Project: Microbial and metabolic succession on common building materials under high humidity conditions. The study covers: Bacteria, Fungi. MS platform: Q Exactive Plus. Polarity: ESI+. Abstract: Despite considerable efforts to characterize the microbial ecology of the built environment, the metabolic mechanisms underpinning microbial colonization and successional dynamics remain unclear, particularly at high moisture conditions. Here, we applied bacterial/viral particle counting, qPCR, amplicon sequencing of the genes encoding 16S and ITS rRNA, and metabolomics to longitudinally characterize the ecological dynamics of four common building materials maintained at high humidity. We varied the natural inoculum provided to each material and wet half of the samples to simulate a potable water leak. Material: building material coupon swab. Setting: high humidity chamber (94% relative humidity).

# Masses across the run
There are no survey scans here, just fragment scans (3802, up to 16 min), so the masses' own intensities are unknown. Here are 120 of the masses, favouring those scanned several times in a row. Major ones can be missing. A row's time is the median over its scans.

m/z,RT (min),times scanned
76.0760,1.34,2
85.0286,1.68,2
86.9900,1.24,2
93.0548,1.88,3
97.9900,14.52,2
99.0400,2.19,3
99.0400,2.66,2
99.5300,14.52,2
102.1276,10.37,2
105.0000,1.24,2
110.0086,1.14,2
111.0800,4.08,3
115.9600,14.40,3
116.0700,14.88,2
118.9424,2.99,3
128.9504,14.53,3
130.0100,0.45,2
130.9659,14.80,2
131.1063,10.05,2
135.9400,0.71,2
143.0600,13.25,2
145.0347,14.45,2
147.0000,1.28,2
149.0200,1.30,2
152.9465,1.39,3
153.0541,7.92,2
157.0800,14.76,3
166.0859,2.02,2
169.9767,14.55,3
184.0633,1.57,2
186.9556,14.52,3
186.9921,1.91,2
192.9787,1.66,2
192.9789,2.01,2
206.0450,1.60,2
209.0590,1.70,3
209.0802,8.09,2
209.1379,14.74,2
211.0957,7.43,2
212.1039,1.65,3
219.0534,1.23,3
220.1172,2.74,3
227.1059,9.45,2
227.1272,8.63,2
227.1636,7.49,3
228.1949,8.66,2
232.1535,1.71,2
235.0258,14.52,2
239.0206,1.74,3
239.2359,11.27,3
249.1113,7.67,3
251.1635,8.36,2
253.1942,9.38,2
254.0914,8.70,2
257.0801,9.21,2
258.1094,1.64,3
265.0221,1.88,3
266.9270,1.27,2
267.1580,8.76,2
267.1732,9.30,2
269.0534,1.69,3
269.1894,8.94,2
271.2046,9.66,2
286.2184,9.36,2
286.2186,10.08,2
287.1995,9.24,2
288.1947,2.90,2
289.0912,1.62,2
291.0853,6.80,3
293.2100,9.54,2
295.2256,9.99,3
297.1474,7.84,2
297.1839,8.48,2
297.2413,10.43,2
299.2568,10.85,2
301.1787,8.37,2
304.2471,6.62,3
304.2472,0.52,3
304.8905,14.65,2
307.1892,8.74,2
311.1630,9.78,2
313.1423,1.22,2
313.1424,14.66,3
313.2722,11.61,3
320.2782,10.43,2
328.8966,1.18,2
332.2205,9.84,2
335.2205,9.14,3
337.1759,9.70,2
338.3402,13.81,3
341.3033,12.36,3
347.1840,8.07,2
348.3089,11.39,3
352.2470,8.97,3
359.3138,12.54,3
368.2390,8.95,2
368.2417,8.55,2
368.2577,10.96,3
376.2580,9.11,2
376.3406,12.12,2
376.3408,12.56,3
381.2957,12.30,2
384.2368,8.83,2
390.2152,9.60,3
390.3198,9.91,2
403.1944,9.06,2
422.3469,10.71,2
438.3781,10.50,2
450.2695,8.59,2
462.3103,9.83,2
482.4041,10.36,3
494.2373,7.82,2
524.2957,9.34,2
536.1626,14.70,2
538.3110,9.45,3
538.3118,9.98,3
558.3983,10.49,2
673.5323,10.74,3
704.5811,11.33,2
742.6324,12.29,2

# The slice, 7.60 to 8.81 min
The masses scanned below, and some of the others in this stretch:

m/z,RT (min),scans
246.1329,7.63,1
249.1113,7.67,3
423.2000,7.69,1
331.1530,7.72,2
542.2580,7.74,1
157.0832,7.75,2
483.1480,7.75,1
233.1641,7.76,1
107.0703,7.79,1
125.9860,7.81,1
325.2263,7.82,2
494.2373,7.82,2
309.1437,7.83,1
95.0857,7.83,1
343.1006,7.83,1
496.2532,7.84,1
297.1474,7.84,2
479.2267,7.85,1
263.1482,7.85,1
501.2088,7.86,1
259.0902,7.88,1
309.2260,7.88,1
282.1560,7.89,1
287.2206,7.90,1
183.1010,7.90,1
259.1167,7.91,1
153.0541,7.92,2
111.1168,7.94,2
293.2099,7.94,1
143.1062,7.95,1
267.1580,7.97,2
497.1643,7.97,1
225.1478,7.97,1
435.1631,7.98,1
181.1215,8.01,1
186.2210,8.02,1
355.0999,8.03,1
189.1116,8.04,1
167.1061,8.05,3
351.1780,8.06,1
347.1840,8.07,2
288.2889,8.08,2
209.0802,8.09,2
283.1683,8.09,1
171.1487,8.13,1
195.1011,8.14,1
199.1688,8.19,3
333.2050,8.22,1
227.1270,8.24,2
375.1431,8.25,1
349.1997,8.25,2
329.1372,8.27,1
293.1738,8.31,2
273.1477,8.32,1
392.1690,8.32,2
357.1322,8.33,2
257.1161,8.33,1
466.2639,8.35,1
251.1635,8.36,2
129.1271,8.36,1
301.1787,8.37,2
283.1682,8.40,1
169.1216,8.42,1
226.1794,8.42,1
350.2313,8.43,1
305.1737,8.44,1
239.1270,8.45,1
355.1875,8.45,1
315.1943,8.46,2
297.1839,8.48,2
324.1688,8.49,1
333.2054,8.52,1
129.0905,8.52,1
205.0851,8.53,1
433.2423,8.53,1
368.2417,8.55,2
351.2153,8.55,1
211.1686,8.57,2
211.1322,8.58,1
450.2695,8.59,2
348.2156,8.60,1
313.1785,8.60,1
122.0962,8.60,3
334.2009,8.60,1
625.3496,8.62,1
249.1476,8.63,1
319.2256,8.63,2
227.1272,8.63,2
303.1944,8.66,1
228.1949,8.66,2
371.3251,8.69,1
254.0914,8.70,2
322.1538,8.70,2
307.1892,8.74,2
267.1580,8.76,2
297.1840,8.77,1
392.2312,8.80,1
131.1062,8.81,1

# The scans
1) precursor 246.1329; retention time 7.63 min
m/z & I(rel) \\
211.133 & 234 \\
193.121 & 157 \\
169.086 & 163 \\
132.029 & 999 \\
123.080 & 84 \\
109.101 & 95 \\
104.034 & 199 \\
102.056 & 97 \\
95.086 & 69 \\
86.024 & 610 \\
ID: Assigned product ions: 132.029 C4H6NO4+, 104.034 C3H6NO3+, 86.024 C3H4NO2+. Likely formula C11H19NO5 ([M+H]+, ion C11H20NO5+). Confidence 0.92. Class: Carboxylic acids and derivatives.
Chance of each structure for C11H19NO5 [M+H]+: 0.11 CCCCCC(=O)CC(NCC(=O)O)C(=O)O (in silico); 0.89 not listed

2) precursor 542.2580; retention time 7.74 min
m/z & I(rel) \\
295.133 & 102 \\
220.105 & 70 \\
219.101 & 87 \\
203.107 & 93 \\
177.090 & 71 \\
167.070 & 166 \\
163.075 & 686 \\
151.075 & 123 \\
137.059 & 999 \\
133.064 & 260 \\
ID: Assigned ions: 167.070 C9H11O3+, 163.075 C10H11O2+, 137.059 C8H9O2+, 133.064 C9H9O+. Likely formula C26H36O11 ([M+NH4]+, ion C26H40NO11+). Confidence 0.98. Class: Lignan glycosides.

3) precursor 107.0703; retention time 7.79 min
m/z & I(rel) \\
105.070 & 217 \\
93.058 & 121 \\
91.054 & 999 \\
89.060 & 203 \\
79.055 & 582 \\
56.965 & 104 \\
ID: Neutral losses: H2O to 89.060. The ion is C4H11O3+. Much of the strong signal is not assigned to this ion.

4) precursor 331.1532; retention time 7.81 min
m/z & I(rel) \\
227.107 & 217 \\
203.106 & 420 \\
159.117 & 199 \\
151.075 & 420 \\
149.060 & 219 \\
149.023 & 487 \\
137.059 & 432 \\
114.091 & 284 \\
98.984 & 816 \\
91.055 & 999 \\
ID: Likely formula C19H22O5 ([M+H]+, ion C19H23O5+). A better scan would help confirm this. Confidence 0.86.

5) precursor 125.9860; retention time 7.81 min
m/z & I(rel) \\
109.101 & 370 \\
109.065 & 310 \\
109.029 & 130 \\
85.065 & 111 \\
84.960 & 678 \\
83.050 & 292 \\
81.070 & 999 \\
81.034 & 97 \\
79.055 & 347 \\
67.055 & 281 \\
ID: Not annotated.

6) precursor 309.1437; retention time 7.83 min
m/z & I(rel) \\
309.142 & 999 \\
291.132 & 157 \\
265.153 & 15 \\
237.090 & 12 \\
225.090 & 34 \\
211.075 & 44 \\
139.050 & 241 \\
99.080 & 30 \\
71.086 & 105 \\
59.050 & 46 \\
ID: Assigned ions: 291.132 C15H19N2O4+, 139.050 C6H7N2O2+, 71.086 C5H11+. Likely formula C15H20N2O5 ([M+H]+, ion C15H21N2O5+). Confidence 0.90.

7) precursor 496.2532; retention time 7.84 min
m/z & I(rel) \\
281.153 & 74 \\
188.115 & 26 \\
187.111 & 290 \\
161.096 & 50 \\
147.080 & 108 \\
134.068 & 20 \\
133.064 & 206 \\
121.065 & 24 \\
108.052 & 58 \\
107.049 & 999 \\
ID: Fragments: 187.111 C13H15O+, 147.080 C10H11O+, 133.064 C9H9O+, 107.049 C7H7O+. [M+NH4]+ of C25H34O9; a weak lead is OCC1OC(OC(CCc2ccc(O)cc2)CC(O)CCc2ccc(O)cc2)C(O)C(O)C1O or something close to it. Confidence 0.52.

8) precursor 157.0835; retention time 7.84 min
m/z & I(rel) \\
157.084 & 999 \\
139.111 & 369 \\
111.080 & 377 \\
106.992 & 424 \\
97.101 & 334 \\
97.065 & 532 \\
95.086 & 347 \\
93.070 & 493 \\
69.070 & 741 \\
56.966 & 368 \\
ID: Best ion formula, uncertain: C6H14NaO3+. A better scan would help confirm this.

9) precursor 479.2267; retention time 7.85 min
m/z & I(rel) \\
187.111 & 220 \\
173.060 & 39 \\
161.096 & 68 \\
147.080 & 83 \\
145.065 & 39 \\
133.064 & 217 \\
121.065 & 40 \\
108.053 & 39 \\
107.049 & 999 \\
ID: Elutes with scan 7, and together they fit one molecule, C25H34O9, as [M+NH4]+ there and [M+H]+ here. Peaks explained: 187.111 C13H15O+, 107.049 C7H7O+. [M+H]+ of C25H34O9; a weak lead is OCC1OC(OC(CCc2ccc(O)cc2)CC(O)CCc2ccc(O)cc2)C(O)C(O)C1O or something close to it. Confidence 0.61.

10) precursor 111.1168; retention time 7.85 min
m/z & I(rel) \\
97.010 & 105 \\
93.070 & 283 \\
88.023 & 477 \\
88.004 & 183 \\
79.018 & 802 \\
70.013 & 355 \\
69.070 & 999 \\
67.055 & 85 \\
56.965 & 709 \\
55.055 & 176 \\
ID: Neutral losses: C3H6 to 69.070, C4H8 to 55.055. Best ion formula, uncertain: C8H15+. A better scan would help confirm this. Much of the strong signal is not assigned to this ion.

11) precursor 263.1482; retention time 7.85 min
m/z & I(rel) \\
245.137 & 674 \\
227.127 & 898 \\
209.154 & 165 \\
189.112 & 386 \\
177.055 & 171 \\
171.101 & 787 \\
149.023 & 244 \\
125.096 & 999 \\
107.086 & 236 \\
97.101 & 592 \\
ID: Neutral losses: H2O to 245.137, 2 H2O to 227.127. Assigned ions: 227.127 C12H19O4+, 171.101 C9H15O3+, 125.096 C8H13O+. Probably MG 9:1;O2, C12H22O6, as [M+H]+. Confidence 0.76.

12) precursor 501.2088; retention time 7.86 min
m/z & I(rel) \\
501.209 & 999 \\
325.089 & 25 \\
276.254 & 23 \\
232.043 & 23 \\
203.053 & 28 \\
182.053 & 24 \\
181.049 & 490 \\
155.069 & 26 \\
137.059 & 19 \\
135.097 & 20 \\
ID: Comes out with scan 7, and the two masses fit one molecule, C25H34O9, as [M+NH4]+ there and [M+Na]+ here. [M+Na]+ of C25H34O9; a weak lead is OCC1OC(OC(CCc2ccc(O)cc2)CC(O)CCc2ccc(O)cc2)C(O)C(O)C1O or something close to it. Another ion of the same compound would help confirm this. Confidence 0.56.

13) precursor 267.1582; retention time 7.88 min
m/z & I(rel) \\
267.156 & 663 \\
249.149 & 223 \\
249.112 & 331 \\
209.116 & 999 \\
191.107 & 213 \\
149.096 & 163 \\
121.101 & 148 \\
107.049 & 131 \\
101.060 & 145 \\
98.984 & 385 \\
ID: Neutral losses: H2O to 249.149, C6H10O4 to 121.101. Small ions: 121.101 C9H13+.

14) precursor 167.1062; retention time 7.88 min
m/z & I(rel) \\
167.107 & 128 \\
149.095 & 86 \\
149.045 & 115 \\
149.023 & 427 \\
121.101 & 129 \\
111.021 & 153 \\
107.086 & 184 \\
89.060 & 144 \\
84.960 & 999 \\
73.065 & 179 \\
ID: Neutral losses: CH2O2 to 121.101, C2H4O2 to 107.086, C6H6 to 89.060. Assigned product ions: 149.095 C10H13O+, 121.101 C9H13+, 107.086 C8H11+, 73.065 C4H9O+. Likely formula C10H14O2 ([M+H]+, ion C10H15O2+). Much of the strong signal is not assigned to this ion.

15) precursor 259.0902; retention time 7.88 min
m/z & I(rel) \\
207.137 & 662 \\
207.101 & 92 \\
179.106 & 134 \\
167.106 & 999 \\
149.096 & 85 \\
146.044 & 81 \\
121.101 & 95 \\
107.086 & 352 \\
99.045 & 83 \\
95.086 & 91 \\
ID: Small ions: 107.086 C8H11+, 99.045 C5H7O2+, 95.086 C7H11+.

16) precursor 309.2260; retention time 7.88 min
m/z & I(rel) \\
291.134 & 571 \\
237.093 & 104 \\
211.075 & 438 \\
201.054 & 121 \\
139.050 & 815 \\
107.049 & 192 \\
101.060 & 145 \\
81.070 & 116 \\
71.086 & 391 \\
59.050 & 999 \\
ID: Best ion formula, uncertain: C15H33O6+. A better scan would help confirm this.

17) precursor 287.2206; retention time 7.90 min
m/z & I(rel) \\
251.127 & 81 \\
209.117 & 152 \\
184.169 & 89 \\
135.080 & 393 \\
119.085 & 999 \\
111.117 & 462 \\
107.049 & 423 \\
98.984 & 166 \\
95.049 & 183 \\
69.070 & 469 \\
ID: Peaks explained: 135.080 C9H11O+, 119.085 C9H11+, 111.117 C8H15+, 107.049 C7H7O+, 95.049 C6H7O+, 69.070 C5H9+. Likely 2,2,4-Trimethyl-1,3-pentadienol diisobutyrate, CC(C)C(=O)OCC(C)(C)C(OC(=O)C(C)C)C(C)C (C16H30O4, [M+H]+). Confidence 0.78.
Chance of each structure for C16H30O4 [M+H]+: 0.78 2,2,4-Trimethyl-1,3-pentadienol diisobutyrate, CC(C)C(=O)OCC(C)(C)C(OC(=O)C(C)C)C(C)C; 0.22 not listed

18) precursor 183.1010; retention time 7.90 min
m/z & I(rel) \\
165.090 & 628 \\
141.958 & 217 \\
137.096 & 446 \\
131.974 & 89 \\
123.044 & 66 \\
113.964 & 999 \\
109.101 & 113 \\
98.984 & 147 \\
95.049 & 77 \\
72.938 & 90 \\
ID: Neutral losses: H2O to 165.090, CH2O2 to 137.096, C2H2O3 to 109.101. Fragment formulas: 165.090 C10H13O2+, 137.096 C9H13O+. Likely formula C10H14O3 ([M+H]+, ion C10H15O3+). Much of the strong signal is not assigned to this ion.

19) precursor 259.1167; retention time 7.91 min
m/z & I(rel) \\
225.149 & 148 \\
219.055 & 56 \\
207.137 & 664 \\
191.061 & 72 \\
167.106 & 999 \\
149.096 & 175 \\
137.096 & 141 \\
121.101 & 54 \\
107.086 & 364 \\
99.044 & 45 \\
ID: Fragment formulas: 167.106 C10H15O2+, 149.096 C10H13O+, 107.086 C8H11+. Likely formula C12H18O6 ([M+H]+, ion C12H19O6+). Confidence 0.79.
Chance of each structure for C12H18O6 [M+H]+: 0.21 CC1(C(=O)O)CC(C)(C(=O)O)CC(C)(C(=O)O)C1; 0.79 not listed

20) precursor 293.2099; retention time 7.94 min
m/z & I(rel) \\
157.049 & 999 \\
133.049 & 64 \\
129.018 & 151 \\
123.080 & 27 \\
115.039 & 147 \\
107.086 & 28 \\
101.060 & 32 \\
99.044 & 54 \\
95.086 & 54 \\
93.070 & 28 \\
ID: Best ion formula, uncertain: C18H29O3+. The call may need more than this one scan. Much of the strong signal is not assigned to this ion.

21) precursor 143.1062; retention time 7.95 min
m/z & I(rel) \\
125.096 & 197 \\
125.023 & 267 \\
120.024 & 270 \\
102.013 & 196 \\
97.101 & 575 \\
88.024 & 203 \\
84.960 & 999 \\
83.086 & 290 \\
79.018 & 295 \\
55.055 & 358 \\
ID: Neutral losses: H2O to 125.096, CH2O2 to 97.101, C2H4O2 to 83.086. Assigned ions: 125.096 C8H13O+, 97.101 C7H13+, 83.086 C6H11+, 55.055 C4H7+. Likely formula C8H14O2 ([M+H]+, ion C8H15O2+). Confidence 0.88.

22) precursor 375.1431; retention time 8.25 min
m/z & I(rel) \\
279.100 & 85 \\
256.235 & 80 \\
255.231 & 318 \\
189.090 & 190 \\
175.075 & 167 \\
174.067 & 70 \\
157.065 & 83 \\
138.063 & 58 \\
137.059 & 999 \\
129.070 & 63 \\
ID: Assigned product ions: 189.090 C12H13O2+, 137.059 C8H9O2+. [M+H]+ of C20H22O7; a weak lead is Nortrachelogenin, COc1cc(CC2COC(=O)C2(O)Cc2ccc(O)c(OC)c2)ccc1O or something close to it. Confidence 0.66. Class: Furanoid lignans.
Chance of each structure for C20H22O7 [M+H]+: 0.34 Nortrachelogenin, COc1cc(CC2COC(=O)C2(O)Cc2ccc(O)c(OC)c2)ccc1O; 0.07 Hydroxymatairesinol, COc1cc(CC2C(=O)OCC2C(O)c2ccc(O)c(OC)c2)ccc1O; 0.04 COc1cc(CC2(O)CC(c3ccc(O)c(OC)c3)COC2=O)ccc1O; 0.55 not listed

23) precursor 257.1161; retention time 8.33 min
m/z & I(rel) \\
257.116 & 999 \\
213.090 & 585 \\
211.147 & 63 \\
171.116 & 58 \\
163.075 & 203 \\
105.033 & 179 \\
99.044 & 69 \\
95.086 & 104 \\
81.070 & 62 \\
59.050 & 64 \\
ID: Assigned product ions: 213.090 C14H13O2+, 163.075 C10H11O2+. The ion is C16H17O3+. Confidence 0.99.

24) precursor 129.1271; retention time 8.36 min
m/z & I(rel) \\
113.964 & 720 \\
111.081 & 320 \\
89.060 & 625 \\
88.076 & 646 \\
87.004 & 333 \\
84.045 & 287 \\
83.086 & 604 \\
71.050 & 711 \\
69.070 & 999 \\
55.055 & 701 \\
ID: Fragment formulas: 83.086 C6H11+, 71.050 C4H7O+, 69.070 C5H9+, 55.055 C4H7+. Likely formula C8H16O ([M+H]+, ion C8H17O+). Confidence 0.98.
Chance of each structure for C8H16O [M+H]+: 0.45 1-Octen-3-ol, C=CC(O)CCCCC; 0.05 CC(C)=CCCC(C)O; 0.04 3-Octen-2-ol, CCCCC=CC(C)O; 0.03 2-Octen-4-ol, CC=CC(O)CCCC; 0.43 not listed

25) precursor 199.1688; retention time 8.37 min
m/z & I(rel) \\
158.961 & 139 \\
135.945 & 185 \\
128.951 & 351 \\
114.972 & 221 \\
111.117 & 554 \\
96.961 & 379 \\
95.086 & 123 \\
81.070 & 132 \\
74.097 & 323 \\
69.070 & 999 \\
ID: Fragments: 111.117 C8H15+, 95.086 C7H11+, 81.070 C6H9+, 69.070 C5H9+. Likely formula C12H22O2 ([M+H]+, ion C12H23O2+). Confidence 0.93.

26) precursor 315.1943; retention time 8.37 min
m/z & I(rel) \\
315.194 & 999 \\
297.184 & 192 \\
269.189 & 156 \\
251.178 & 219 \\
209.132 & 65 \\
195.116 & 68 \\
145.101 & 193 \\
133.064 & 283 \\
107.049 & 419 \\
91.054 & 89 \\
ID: The ion is C20H27O3+. Confidence 1.00.

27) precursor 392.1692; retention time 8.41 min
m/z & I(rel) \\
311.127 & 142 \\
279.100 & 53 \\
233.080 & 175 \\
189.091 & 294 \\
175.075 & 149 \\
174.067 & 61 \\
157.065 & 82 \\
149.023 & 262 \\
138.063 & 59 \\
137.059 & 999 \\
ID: Elutes with scan 22, and together they fit one molecule, C20H22O7, as [M+H]+ there and [M+NH4]+ here. Fragment formulas: 233.080 C13H13O4+, 189.091 C12H13O2+, 137.059 C8H9O2+. C20H22O7, [M+NH4]+: Nortrachelogenin or an isomer (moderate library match). COc1cc(CC2COC(=O)C2(O)Cc2ccc(O)c(OC)c2)ccc1O. Belongs to Lignans, neolignans and related compounds > Furanoid lignans.

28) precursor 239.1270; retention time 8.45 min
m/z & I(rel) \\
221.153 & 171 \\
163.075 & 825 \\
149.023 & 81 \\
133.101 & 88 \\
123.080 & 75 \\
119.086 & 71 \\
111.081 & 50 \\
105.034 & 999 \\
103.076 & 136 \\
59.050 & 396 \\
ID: Likely formula C13H18O4 ([M+H]+, ion C13H19O4+). Confidence 0.96.
Chance of each structure for C13H18O4 [M+H]+: 0.14 2-[2-(2-methoxyethoxy)ethoxy]-1-phenylethanone, COCCOCCOCC(=O)c1ccccc1; 0.09 1-(2-hydroxypropoxy)propan-2-yl benzoate, CC(O)COCC(C)OC(=O)c1ccccc1; 0.77 not listed

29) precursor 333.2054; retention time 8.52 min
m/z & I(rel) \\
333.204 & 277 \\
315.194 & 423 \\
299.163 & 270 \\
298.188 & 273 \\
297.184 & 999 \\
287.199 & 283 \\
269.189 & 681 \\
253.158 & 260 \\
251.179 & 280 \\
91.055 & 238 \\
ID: Peaks explained: 315.194 C20H27O3+, 297.184 C20H25O2+, 269.189 C19H25O+. The ion is C20H29O4+. Confidence 1.00.

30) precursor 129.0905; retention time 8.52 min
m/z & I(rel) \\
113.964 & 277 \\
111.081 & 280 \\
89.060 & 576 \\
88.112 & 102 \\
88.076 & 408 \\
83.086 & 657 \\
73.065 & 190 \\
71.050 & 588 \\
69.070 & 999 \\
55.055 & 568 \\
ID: Fragment formulas: 83.086 C6H11+, 71.050 C4H7O+, 69.070 C5H9+, 55.055 C4H7+. Likely formula C7H12O2 ([M+H]+, ion C7H13O2+). Confidence 0.98.

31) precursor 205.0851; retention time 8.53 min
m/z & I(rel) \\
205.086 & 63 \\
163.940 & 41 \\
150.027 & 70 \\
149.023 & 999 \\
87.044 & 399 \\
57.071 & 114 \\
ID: Fragment formulas: 149.023 C8H5O3+, 87.044 C4H7O2+, 57.071 C4H9+. The ion is C12H13O3+. Confidence 1.00.

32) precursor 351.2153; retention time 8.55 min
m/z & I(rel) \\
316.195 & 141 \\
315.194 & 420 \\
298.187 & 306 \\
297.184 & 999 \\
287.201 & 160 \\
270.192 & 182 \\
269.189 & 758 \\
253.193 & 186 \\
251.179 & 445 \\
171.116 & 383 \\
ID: Peaks explained: 297.184 C20H25O2+, 269.189 C19H25O+. Likely formula C20H30O5 ([M+H]+, ion C20H31O5+). Confidence 0.98.

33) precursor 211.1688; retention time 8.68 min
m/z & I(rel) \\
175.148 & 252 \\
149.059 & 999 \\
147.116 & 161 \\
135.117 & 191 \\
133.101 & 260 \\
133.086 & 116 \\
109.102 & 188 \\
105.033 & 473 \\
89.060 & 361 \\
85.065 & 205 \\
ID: Neutral losses: 2 H2O to 175.148. Peaks explained: 175.148 C13H19+, 135.117 C10H15+, 133.101 C10H13+, 85.065 C5H9O+. Likely formula C13H22O2 ([M+H]+, ion C13H23O2+). Confidence 0.98.

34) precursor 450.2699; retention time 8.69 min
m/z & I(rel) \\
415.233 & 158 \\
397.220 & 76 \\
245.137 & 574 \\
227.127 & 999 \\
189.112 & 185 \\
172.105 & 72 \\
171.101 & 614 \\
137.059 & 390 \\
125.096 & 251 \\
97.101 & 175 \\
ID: Neutral losses: H2O + NH3 to 415.233. Peaks explained: 245.137 C12H21O5+, 227.127 C12H19O4+, 171.101 C9H15O3+. Best ion formula, uncertain: C21H40NO9+.

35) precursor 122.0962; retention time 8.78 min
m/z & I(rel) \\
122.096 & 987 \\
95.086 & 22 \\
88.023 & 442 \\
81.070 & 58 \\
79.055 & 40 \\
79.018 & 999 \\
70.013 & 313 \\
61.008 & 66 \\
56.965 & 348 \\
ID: The ion is C8H12N+. A better scan would help confirm this. Much of the strong signal is not assigned to this ion.

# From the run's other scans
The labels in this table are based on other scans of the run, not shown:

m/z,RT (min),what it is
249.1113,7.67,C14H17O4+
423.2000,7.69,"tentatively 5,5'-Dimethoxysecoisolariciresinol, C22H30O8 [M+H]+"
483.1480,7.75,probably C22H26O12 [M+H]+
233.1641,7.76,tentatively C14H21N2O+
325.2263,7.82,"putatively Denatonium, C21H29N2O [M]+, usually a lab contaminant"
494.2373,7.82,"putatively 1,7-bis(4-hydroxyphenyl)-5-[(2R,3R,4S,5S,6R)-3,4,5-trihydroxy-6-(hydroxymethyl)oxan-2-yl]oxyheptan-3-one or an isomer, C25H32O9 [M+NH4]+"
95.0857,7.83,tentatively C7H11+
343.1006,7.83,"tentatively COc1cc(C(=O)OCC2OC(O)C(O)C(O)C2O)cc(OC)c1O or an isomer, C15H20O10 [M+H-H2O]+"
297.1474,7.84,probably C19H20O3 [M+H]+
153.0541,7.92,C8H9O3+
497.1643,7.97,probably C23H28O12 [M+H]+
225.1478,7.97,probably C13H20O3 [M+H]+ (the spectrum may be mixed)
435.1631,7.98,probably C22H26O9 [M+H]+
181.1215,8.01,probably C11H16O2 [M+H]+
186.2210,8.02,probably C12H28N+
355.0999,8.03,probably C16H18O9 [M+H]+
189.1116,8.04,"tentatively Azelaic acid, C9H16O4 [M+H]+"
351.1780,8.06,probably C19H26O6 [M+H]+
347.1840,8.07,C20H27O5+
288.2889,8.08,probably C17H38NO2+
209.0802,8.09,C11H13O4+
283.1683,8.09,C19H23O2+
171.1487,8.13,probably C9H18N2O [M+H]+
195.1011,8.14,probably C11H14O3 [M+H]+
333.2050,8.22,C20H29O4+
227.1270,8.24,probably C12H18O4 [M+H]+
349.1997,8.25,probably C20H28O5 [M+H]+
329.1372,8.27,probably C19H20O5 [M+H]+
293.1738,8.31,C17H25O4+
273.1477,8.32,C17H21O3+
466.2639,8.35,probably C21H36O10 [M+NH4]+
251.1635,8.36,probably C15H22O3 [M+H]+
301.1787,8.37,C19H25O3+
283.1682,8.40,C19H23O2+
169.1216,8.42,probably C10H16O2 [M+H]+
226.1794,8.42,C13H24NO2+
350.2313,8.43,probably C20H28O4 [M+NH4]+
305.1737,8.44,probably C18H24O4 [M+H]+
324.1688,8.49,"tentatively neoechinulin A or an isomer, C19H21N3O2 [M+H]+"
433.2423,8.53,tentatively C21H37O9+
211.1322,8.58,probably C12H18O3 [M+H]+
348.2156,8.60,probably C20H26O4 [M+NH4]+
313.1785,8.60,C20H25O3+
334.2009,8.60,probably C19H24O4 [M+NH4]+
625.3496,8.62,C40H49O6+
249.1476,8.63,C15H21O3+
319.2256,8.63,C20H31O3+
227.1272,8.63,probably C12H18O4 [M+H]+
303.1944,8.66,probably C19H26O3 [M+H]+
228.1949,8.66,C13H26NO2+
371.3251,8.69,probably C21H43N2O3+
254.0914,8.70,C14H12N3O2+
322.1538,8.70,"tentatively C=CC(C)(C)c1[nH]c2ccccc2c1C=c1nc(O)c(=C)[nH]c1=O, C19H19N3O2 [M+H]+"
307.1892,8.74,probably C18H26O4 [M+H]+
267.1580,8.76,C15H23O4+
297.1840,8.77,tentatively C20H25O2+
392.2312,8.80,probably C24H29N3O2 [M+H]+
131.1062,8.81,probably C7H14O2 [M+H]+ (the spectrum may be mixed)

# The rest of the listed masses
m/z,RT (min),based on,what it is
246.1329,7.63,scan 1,probably C11H19NO5 [M+H]+
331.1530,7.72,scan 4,probably C19H22O5 [M+H]+
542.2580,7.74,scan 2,probably C26H36O11 [M+NH4]+
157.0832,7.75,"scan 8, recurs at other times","tentatively C6H14NaO3+ (perhaps background, or a peak's tail)"
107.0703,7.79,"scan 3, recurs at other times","probably C4H11O3+ (the spectrum may be mixed) (perhaps background, or a peak's tail)"
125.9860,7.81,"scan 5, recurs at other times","unlabelled (perhaps background, or a peak's tail)"
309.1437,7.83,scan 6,probably C15H20N2O5 [M+H]+
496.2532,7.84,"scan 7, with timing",probably [M+NH4]+ of the molecule that gives 479.2267 (C25H34O9)
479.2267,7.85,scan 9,"tentatively OCC1OC(OC(CCc2ccc(O)cc2)CC(O)CCc2ccc(O)cc2)C(O)C(O)C1O or an isomer, C25H34O9 [M+H]+"
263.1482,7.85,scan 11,"likely MG 9:1;O2, C12H22O6 [M+H]+"
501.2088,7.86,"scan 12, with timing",probably [M+Na]+ of the molecule that gives 479.2267 (C25H34O9)
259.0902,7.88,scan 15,unlabelled
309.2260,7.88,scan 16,tentatively C15H33O6+
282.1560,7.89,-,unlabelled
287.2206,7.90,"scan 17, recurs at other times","likely 2,2,4-Trimethyl-1,3-pentadienol diisobutyrate, C16H30O4 [M+H]+, usually a lab contaminant (perhaps background, or a peak's tail)"
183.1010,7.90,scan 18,probably C10H14O3 [M+H]+ (the spectrum may be mixed)
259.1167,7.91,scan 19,probably C12H18O6 [M+H]+
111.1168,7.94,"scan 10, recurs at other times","tentatively C8H15+ (the spectrum may be mixed) (perhaps background, or a peak's tail)"
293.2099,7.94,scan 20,tentatively C18H29O3+ (the spectrum may be mixed)
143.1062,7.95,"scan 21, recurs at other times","probably C8H14O2 [M+H]+ (perhaps background, or a peak's tail)"
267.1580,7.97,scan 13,unlabelled
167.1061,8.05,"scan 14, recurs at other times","probably C10H14O2 [M+H]+ (the spectrum may be mixed) (perhaps background, or a peak's tail)"
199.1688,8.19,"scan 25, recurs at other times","probably C12H22O2 [M+H]+ (perhaps background, or a peak's tail)"
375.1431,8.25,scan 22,"tentatively Nortrachelogenin or an isomer, C20H22O7 [M+H]+"
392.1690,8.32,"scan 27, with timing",probably [M+NH4]+ of the molecule that gives 375.1431 (tentatively Nortrachelogenin or an isomer)
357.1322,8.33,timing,probably [M+H-H2O]+ of the molecule that gives 375.1431 (tentatively Nortrachelogenin or an isomer)
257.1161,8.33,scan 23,C16H17O3+
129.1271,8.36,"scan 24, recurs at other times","probably C8H16O [M+H]+ (perhaps background, or a peak's tail)"
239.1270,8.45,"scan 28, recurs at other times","probably C13H18O4 [M+H]+ (perhaps background, or a peak's tail)"
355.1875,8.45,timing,probably [M+Na]+ of the molecule that gives 350.2313 (C20H28O4)
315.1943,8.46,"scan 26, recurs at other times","C20H27O3+ (perhaps background, or a peak's tail)"
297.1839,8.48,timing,probably [M+H-2H2O]+ of the molecule that gives 350.2313 (C20H28O4)
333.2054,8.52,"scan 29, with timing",probably [M+H-H2O]+ of the molecule that gives 351.2153 (C20H30O5)
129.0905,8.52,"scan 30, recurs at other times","probably C7H12O2 [M+H]+ (perhaps background, or a peak's tail)"
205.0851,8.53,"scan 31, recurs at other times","C12H13O3+ (perhaps background, or a peak's tail)"
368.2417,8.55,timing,probably [M+NH4]+ of the molecule that gives 351.2153 (C20H30O5)
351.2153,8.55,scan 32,probably C20H30O5 [M+H]+
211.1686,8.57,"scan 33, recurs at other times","probably C13H22O2 [M+H]+ (perhaps background, or a peak's tail)"
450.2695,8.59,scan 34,tentatively C21H40NO9+
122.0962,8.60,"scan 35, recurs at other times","probably C8H12N+ (the spectrum may be mixed) (perhaps background, or a peak's tail)"

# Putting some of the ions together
- At 7.85 min, 3 masses probably come from one molecule, tentatively OCC1OC(OC(CCc2ccc(O)cc2)CC(O)CCc2ccc(O)cc2)C(O)C(O)C1O or an isomer (C25H34O9): 479.2267 [M+H]+, 501.2088 [M+Na]+ and 496.2532 [M+NH4]+.
- At 8.25 min, 3 masses probably come from one molecule, tentatively Nortrachelogenin or an isomer (C20H22O7): 375.1431 [M+H]+, 392.1690 [M+NH4]+ and 357.1322 [M+H-H2O]+.
- At 8.43 min, 3 masses probably come from one molecule, C20H28O4: 350.2313 [M+NH4]+, 355.1875 [M+Na]+ and 297.1839 [M+H-2H2O]+.
- At 8.55 min, 3 masses probably come from one molecule, C20H30O5: 351.2153 [M+H]+, 368.2417 [M+NH4]+ and 333.2054 [M+H-H2O]+.